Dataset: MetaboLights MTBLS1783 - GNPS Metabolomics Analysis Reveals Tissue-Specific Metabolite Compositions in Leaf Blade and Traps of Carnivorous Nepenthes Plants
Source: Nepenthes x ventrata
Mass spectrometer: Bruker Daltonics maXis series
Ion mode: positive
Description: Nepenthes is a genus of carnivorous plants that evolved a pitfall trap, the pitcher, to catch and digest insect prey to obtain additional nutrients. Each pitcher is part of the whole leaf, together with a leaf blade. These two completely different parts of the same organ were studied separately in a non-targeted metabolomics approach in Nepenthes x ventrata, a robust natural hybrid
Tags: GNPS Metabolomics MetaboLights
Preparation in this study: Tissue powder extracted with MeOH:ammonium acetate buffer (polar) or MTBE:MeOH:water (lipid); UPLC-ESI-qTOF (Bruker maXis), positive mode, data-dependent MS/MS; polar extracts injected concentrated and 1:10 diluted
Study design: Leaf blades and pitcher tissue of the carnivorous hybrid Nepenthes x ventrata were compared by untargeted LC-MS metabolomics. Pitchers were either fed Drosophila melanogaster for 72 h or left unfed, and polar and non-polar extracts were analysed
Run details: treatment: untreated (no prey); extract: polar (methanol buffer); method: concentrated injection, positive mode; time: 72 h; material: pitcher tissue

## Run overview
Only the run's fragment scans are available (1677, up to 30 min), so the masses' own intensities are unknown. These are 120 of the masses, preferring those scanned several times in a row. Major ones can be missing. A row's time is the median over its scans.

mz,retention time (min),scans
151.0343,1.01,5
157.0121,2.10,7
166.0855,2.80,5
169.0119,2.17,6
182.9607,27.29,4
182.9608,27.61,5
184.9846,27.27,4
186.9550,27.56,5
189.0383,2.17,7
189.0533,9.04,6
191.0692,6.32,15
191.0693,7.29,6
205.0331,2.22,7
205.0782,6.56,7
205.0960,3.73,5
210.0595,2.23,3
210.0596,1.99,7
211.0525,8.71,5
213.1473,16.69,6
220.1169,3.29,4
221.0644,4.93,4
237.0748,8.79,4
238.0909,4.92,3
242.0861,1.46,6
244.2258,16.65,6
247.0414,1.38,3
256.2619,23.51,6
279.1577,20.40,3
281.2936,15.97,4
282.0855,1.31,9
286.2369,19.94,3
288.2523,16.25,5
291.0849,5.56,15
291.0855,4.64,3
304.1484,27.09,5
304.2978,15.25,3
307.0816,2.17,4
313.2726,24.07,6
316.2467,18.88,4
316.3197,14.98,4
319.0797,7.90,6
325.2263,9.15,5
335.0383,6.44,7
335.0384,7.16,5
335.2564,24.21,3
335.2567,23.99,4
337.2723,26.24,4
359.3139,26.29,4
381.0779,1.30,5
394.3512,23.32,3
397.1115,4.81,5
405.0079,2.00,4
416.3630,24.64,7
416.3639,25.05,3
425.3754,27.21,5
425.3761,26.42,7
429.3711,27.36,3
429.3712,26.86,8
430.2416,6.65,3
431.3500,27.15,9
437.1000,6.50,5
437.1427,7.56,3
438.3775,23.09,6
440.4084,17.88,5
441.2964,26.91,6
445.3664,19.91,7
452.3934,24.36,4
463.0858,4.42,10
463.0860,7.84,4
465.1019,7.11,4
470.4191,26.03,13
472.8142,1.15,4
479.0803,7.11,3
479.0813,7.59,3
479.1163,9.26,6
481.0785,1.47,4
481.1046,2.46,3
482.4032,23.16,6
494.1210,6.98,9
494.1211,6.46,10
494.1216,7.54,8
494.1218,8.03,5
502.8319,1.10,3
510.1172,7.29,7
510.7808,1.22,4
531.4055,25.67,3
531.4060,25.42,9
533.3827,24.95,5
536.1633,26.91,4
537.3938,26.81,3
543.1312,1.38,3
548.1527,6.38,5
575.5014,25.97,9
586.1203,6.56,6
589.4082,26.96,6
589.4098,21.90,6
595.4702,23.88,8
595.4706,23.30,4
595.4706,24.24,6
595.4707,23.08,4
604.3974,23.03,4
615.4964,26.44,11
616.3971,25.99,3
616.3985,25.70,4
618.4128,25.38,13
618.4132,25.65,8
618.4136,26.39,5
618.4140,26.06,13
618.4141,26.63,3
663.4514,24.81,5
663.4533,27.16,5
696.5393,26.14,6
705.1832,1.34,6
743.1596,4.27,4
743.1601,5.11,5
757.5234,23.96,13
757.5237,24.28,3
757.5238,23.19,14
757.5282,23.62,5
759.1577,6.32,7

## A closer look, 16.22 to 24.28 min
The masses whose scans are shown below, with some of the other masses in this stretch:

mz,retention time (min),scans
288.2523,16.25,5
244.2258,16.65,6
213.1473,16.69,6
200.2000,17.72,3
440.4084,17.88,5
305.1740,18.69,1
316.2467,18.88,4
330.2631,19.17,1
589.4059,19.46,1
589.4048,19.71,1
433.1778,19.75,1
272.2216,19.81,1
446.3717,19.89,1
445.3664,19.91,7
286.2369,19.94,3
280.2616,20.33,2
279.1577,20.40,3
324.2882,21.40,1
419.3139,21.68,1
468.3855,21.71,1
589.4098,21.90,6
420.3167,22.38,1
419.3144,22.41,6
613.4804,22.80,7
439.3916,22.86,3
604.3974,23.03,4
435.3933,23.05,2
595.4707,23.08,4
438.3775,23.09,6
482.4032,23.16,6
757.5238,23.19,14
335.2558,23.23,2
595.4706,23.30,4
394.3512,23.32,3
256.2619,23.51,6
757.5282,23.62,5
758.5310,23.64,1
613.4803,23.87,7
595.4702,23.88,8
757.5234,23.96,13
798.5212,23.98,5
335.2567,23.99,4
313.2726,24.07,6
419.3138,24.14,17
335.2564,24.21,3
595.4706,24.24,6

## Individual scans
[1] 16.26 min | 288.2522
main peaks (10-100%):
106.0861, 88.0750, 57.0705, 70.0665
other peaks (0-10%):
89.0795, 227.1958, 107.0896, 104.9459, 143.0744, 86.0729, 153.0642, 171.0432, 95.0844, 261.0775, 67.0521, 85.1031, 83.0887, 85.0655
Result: [M+H]+, C16H33NO3, CCCCCCCCCCCC(=O)N(CCO)CCO, Lauryl diethanolamide [level 2] The spectrum does not place double bonds or branches. Belongs to Fatty Acyls.
Fragment ions: m/z 106.0861 C4H12NO2+; m/z 95.0844 C7H11+; m/z 88.0750 C4H10NO+; m/z 57.0705 C4H9+

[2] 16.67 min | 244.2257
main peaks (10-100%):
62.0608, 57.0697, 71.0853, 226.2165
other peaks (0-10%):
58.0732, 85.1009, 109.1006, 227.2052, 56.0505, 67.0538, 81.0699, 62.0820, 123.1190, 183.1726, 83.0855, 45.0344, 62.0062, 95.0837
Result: NAE 12:0, C14H29NO2, [M+H]+; N-acylethanolamine by its class-specific fragments.
Fragment ions: m/z 226.2165 C14H28NO+ loss of H2O; m/z 109.1006 C8H13+; m/z 85.1009 C6H13+; m/z 81.0699 C6H9+; m/z 71.0853 C5H11+; m/z 67.0538 C5H7+; m/z 62.0608 C2H8NO+; m/z 57.0697 C4H9+

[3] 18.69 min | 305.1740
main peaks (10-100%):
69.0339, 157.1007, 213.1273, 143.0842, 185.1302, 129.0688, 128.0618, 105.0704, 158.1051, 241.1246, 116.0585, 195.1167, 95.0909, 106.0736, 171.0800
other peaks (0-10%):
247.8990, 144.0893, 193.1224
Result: Ion formula probably C18H25O4+. (p = 0.89).
Fragment ions: m/z 213.1273 C15H17O+ loss of C3H8O3; m/z 195.1167 C15H15+; m/z 193.1224 C12H17O2+; m/z 171.0800 C12H11O+; m/z 157.1007 C12H13+; m/z 129.0688 C10H9+; m/z 128.0618 C10H8+•; m/z 105.0704 C8H9+; m/z 69.0339 C4H5O+

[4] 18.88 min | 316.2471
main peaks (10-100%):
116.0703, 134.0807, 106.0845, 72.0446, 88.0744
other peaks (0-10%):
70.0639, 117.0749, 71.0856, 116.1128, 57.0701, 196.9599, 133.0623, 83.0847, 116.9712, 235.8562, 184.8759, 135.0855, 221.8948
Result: Composition C17H34NO4+; not identified further. This scan alone may not settle the call. (p = 0.96).
Fragment ions: m/z 134.0807 C5H12NO3+; m/z 116.0703 C5H10NO2+; m/z 72.0446 C3H6NO+; m/z 71.0856 C5H11+; m/z 57.0701 C4H9+

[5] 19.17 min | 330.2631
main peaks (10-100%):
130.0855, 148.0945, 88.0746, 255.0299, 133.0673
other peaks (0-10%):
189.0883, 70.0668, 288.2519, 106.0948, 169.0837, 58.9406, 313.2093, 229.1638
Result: Ion C18H36NO4+, likely [M+H]+ of C18H35NO4; structure open. (p = 0.71).
Structure candidates for C18H35NO4 [M+H]+, most likely first: 3-[dodecanoyl(3-hydroxypropyl)amino]propanoic acid, CCCCCCCCCCCC(=O)N(CCCO)CCC(=O)O: 0.11; 2-[dodecanoyl(2-hydroxyethyl)amino]ethyl acetate, CCCCCCCCCCCC(=O)N(CCO)CCOC(C)=O: 0.09; 3-[dodecanoyl(2-hydroxypropyl)amino]propanoic acid, CCCCCCCCCCCC(=O)N(CCC(=O)O)CC(C)O: 0.04; something else: 0.76
Fragment ions: m/z 288.2519 C16H34NO3+ loss of C2H2O; m/z 130.0855 C6H12NO2+; m/z 88.0746 C4H10NO+

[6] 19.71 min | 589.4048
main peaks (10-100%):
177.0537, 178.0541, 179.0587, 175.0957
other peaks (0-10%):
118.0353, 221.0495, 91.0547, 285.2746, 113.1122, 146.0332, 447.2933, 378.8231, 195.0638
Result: Ion formula probably C35H57O7+. This scan alone may not settle the call. (p = 0.77).
Structure candidates for C35H56O7 [M+H]+, most likely first: COc1cc(C=CC(=O)OCC2COC(=O)CCCCCCCCCCCCCCCCCCCCCO2)ccc1O: 0.29; something else: 0.71
Fragment ions: m/z 195.0638 C10H11O4+; m/z 177.0537 C10H9O3+; m/z 175.0957 C8H15O4+; m/z 91.0547 C7H7+

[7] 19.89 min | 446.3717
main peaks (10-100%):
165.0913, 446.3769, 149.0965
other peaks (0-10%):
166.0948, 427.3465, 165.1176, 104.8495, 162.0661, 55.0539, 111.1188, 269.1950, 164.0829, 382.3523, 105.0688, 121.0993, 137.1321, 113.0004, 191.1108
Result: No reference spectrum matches. Formula candidates: C27H48N3O2+ 0.19. Small ions: 149.0965 C10H13O+, 137.1321 C10H17+, 105.0688 C8H9+, 55.0539 C4H7+.

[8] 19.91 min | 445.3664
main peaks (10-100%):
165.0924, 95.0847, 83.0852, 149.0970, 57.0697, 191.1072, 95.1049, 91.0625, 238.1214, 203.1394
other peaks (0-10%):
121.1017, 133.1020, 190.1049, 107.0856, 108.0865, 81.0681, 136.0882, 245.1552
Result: Ion formula probably C29H49O3+.

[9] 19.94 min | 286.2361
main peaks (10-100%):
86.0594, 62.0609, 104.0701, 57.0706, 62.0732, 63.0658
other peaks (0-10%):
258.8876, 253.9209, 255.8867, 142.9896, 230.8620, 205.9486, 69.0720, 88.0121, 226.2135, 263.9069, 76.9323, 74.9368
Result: Ion C16H32NO3+, likely [M+H]+ of C16H31NO3; structure open. This scan alone may not settle the call. (p = 0.86).
Structure candidates for C16H31NO3 [M+H]+, most likely first: GABA-C12:0, CCCCCCCCCCCC(=O)NCCCC(=O)O: 0.12; something else: 0.88
Fragment ions: m/z 104.0701 C4H10NO2+; m/z 86.0594 C4H8NO+; m/z 62.0609 C2H8NO+; m/z 57.0706 C4H9+

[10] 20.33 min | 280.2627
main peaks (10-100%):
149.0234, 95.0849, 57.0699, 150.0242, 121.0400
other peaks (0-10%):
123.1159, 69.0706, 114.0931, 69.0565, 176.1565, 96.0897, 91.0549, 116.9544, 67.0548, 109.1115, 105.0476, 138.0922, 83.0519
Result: Ion formula probably C18H34NO+. Much of the strong signal is not assigned to this ion.

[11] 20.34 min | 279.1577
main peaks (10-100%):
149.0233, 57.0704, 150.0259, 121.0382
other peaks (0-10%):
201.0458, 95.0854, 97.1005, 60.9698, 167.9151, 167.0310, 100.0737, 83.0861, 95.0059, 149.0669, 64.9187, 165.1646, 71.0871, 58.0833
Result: Ion C16H23O4+, likely [M+H]+ of C16H22O4; structure open. This scan alone may not settle the call. (p = 0.80).
Structure candidates for C16H22O4 [M+H]+, most likely first: O=C1CCC2(CC1)OOC1(O2)C2CC3CC(C2)CC1C3: 0.13; Dibutyl phthalate, CCCCOC(=O)c1ccccc1C(=O)OCCCC: 0.12; Diisobutyl phthalate, CC(C)COC(=O)c1ccccc1C(=O)OCC(C)C: 0.08; something else: 0.67
Fragment ions: m/z 149.0233 C8H5O3+; m/z 97.1005 C7H13+; m/z 95.0854 C7H11+; m/z 83.0861 C6H11+; m/z 57.0704 C4H9+

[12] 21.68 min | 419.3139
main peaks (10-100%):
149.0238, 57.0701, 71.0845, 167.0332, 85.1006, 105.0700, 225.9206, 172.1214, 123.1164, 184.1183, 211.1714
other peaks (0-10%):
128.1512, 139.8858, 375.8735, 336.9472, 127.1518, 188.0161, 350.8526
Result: Composition C26H43O4+; not identified further. (p = 0.98). Class: Benzene and substituted derivatives.
Structure candidates for C26H42O4 [M+H]+, most likely first: bis(4,6-dimethylheptyl) benzene-1,2-dicarboxylate, CC(C)CC(C)CCCOC(=O)c1ccccc1C(=O)OCCCC(C)CC(C)C: 0.11; Maxacalcitol, C=C1C(=CC=C2CCCC3(C)C2CCC3C(C)OCCC(C)(C)O)CC(O)CC1O: 0.10; CCCC(C)(C)CCCOC(=O)c1ccccc1C(=O)OCCCC(C)CC(C)C: 0.07; Diisononyl phthalate, CC(C)CCCCCCOC(=O)c1ccccc1C(=O)OCCCCCCC(C)C: 0.06; bis(5-ethylheptyl) benzene-1,2-dicarboxylate, CCC(CC)CCCCOC(=O)c1ccccc1C(=O)OCCCCC(CC)CC: 0.04; something else: 0.62
Fragment ions: m/z 167.0332 C8H7O4+; m/z 149.0238 C8H5O3+; m/z 123.1164 C9H15+; m/z 105.0700 C8H9+; m/z 85.1006 C6H13+; m/z 71.0845 C5H11+; m/z 57.0701 C4H9+

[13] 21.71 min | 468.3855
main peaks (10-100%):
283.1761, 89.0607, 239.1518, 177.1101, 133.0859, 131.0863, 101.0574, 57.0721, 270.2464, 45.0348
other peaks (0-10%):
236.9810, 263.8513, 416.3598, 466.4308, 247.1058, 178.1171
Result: Ion formula probably C24H54NO7+.

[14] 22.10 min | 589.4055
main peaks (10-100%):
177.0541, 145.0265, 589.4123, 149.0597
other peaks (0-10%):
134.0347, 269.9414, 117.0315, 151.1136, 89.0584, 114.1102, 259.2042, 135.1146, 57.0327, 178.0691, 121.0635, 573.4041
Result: Ion formula probably C35H57O7+. This scan alone may not settle the call. (p = 0.69).
Structure candidates for C35H56O7 [M+H]+, most likely first: COc1cc(C=CC(=O)OCC2COC(=O)CCCCCCCCCCCCCCCCCCCCCO2)ccc1O: 0.30; something else: 0.70
Fragment ions: m/z 589.4123 C35H57O7+ (precursor); m/z 259.2042 C18H27O+; m/z 177.0541 C10H9O3+; m/z 149.0597 C9H9O2+; m/z 57.0327 C3H5O+

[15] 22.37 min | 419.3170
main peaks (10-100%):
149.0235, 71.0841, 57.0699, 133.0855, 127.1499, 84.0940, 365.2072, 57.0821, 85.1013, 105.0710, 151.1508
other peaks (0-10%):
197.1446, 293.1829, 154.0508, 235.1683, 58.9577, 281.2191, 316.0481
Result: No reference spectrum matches. Formula: undetermined. Small ions: 85.1013 C6H13+, 57.0699 C4H9+.

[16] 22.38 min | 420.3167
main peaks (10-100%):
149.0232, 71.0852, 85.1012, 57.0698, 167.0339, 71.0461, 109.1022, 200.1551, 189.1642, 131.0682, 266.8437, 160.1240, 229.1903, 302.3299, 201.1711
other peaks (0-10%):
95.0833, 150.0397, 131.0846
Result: Ion C26H43O4+, likely [M+H]+ of C26H42O4; structure open. (p = 0.77) Class: Benzene and substituted derivatives. What was isolated is the M+1 isotope of that ion.

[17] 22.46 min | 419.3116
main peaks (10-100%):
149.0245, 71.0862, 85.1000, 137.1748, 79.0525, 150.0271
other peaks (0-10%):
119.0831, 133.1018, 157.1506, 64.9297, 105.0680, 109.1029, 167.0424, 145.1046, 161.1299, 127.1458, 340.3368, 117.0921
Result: Composition C26H43O4+; not identified further. This scan alone may not settle the call.

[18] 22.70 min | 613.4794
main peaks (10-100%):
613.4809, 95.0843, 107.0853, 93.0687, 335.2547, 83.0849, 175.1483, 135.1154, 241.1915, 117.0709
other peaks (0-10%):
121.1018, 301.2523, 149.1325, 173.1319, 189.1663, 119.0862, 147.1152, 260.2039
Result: Ion formula probably C39H65O5+.

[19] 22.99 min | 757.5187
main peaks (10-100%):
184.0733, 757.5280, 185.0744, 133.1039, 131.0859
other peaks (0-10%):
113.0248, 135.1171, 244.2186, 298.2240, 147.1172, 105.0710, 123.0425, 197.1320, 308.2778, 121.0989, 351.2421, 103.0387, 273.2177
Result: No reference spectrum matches. Formula: undetermined. Small ions: 147.1172 C11H15+, 135.1171 C10H15+, 131.0859 C10H11+, 103.0387 C4H7O3+.

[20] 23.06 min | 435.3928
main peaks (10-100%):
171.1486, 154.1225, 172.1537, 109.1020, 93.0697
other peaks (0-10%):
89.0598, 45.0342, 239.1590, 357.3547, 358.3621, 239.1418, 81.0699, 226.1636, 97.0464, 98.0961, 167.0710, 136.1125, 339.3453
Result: Ion formula probably C27H51N2O2+. (p = 0.83).
Fragment ions: m/z 171.1486 C9H19N2O+; m/z 154.1225 C9H16NO+; m/z 136.1125 C9H14N+; m/z 109.1020 C8H13+; m/z 98.0961 C6H12N+; m/z 93.0697 C7H9+; m/z 81.0699 C6H9+; m/z 45.0342 C2H5O+

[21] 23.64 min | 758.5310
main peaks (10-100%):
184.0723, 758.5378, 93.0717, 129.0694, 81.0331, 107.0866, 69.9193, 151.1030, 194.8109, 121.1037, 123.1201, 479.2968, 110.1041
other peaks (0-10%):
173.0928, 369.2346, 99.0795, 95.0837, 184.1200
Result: Ion formula probably C41H77NO9P+.
Fragment ions: m/z 758.5378 C41H77NO9P+ (precursor); m/z 184.0723 C5H15NO4P+; m/z 129.0694 C10H9+; m/z 99.0795 C6H11O+; m/z 81.0331 C5H5O+

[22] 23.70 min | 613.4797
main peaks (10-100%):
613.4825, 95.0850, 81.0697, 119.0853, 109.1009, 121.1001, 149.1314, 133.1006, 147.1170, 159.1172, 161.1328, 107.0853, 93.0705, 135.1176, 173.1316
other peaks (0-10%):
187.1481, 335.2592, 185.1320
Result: Ion C39H65O5+, likely [M+H]+ of C39H64O5; structure open. (p = 0.95). Class: Glycerolipids.
Fragment ions: m/z 613.4825 C39H65O5+ (precursor); m/z 335.2592 C21H35O3+; m/z 187.1481 C14H19+; m/z 185.1320 C14H17+; m/z 173.1316 C13H17+; m/z 161.1328 C12H17+; m/z 159.1172 C12H15+; m/z 149.1314 C11H17+; m/z 147.1170 C11H15+; m/z 133.1006 C10H13+; m/z 121.1001 C9H13+; m/z 119.0853 C9H11+; m/z 109.1009 C8H13+; m/z 107.0853 C8H11+; m/z 95.0850 C7H11+; m/z 93.0705 C7H9+; m/z 81.0697 C6H9+

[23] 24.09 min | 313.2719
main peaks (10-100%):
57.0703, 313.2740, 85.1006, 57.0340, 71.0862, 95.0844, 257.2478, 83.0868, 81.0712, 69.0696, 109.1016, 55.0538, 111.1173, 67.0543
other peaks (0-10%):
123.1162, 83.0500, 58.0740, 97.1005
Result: Composition C19H37O3+; not identified further. (p = 1.00). Class: Glycerolipids.
Fragment ions: m/z 313.2740 C19H37O3+ (precursor); m/z 257.2478 C16H33O2+ loss of C3H4O; m/z 123.1162 C9H15+; m/z 111.1173 C8H15+; m/z 109.1016 C8H13+; m/z 97.1005 C7H13+; m/z 95.0844 C7H11+; m/z 85.1006 C6H13+; m/z 71.0862 C5H11+; m/z 69.0696 C5H9+; m/z 67.0543 C5H7+; m/z 57.0703 C4H9+; m/z 57.0340 C3H5O+; m/z 55.0538 C4H7+

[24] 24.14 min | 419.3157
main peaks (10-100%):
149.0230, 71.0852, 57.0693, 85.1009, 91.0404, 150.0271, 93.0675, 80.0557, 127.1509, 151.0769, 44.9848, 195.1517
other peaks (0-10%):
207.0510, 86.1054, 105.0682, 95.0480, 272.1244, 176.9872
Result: Ion formula probably C26H43O4+. (p = 0.86). Class: Benzene and substituted derivatives.
Structure candidates for C26H42O4 [M+H]+, most likely first: Maxacalcitol, C=C1C(=CC=C2CCCC3(C)C2CCC3C(C)OCCC(C)(C)O)CC(O)CC1O: 0.10; something else: 0.90
Fragment ions: m/z 149.0230 C8H5O3+; m/z 95.0480 C6H7O+; m/z 85.1009 C6H13+; m/z 71.0852 C5H11+; m/z 57.0693 C4H9+

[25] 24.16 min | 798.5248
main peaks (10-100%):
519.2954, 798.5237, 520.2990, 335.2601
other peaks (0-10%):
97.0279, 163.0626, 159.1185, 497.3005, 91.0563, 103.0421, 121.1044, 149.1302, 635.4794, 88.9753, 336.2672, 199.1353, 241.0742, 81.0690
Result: Ion formula probably C43H77NO10P+. This scan alone may not settle the call.

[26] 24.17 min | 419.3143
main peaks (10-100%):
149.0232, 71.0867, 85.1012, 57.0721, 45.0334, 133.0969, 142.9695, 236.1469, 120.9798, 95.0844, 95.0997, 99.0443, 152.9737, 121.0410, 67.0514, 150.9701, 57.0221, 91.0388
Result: Composition C26H43O4+; not identified further.

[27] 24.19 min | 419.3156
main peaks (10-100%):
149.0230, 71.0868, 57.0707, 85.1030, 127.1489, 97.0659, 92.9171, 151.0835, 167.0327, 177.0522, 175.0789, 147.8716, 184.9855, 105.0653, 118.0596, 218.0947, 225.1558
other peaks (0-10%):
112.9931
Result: Ion formula probably C26H43O4+.

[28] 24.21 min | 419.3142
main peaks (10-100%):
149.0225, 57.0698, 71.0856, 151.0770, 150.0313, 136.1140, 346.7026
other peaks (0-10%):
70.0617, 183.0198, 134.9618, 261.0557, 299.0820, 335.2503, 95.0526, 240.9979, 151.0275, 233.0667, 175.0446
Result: Ion C26H43O4+, likely [M+H]+ of C26H42O4; structure open. (p = 0.90). Class: Benzene and substituted derivatives.
Structure candidates for C26H42O4 [M+H]+, most likely first: Diisononyl phthalate, CC(C)CCCCCCOC(=O)c1ccccc1C(=O)OCCCCCCC(C)C: 0.07; Octyl decyl phthalate, CCCCCCCCCCOC(=O)c1ccccc1C(=O)OCCCCCCCC: 0.05; something else: 0.88
Fragment ions: m/z 150.0313 C8H6O3+•; m/z 149.0225 C8H5O3+; m/z 71.0856 C5H11+; m/z 57.0698 C4H9+

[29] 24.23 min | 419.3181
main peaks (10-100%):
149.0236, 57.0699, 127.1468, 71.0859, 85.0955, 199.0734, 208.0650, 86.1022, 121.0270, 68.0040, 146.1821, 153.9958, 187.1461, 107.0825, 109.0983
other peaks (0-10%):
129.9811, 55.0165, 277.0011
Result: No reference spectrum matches. Formula: undetermined. Small ions: 71.0859 C5H11+, 57.0699 C4H9+.

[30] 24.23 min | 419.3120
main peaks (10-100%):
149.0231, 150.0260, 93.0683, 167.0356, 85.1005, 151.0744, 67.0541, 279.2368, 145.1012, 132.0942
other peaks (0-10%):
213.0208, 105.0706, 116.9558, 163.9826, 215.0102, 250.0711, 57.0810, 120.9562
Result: Ion formula probably C26H43O4+. (p = 0.58). Class: Benzene and substituted derivatives.
Fragment ions: m/z 151.0744 C9H11O2+; m/z 149.0231 C8H5O3+; m/z 145.1012 C11H13+; m/z 105.0706 C8H9+; m/z 85.1005 C6H13+; m/z 67.0541 C5H7+

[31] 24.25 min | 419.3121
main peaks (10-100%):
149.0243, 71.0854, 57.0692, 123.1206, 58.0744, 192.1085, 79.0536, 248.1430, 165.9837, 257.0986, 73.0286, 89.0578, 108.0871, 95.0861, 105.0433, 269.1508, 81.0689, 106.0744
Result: Composition C26H43O4+; not identified further. This scan alone may not settle the call.

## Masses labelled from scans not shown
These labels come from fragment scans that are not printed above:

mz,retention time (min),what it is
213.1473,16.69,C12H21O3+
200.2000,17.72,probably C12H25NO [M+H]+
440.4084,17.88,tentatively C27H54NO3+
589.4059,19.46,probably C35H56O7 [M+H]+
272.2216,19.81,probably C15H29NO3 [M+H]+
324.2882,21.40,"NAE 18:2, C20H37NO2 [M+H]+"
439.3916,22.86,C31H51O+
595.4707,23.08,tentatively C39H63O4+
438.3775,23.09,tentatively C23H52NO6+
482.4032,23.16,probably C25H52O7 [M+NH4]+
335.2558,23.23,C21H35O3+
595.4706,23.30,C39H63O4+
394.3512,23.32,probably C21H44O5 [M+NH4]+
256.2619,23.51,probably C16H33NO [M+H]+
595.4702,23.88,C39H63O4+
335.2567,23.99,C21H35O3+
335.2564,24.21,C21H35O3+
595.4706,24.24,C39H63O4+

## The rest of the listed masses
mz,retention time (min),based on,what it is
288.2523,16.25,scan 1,"putatively Lauryl diethanolamide or an isomer, C16H33NO3 [M+H]+, usually a lab contaminant"
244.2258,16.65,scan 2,"NAE 12:0, C14H29NO2 [M+H]+"
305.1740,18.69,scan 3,tentatively C18H25O4+
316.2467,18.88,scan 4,probably C17H34NO4+
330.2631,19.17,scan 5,probably C18H35NO4 [M+H]+
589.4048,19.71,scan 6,tentatively C35H57O7+
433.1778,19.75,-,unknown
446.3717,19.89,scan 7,unknown
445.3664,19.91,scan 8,tentatively C29H49O3+
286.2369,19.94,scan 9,probably C16H31NO3 [M+H]+
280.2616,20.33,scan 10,tentatively C18H34NO+ (the spectrum may be mixed)
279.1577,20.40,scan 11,probably C16H22O4 [M+H]+
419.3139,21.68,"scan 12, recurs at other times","C26H43O4+ (perhaps background, or a peak's tail)"
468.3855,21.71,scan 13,tentatively C24H54NO7+
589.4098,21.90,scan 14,tentatively C35H57O7+
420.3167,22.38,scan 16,perhaps an isotope peak of C26H43O4+
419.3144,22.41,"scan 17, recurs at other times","probably C26H43O4+ (perhaps background, or a peak's tail)"
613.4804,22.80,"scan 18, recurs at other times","tentatively C39H65O5+ (perhaps background, or a peak's tail)"
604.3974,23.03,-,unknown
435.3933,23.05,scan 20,tentatively C27H51N2O2+
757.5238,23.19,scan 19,unknown
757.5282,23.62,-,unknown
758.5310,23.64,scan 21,tentatively C41H77NO9P+
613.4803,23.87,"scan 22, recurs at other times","probably C39H64O5 [M+H]+ (perhaps background, or a peak's tail)"
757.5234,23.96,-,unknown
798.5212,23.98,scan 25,tentatively C43H77NO10P+
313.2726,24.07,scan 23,C19H37O3+
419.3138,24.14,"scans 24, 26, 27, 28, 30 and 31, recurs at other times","probably C26H42O4 [M+H]+ (perhaps background, or a peak's tail)"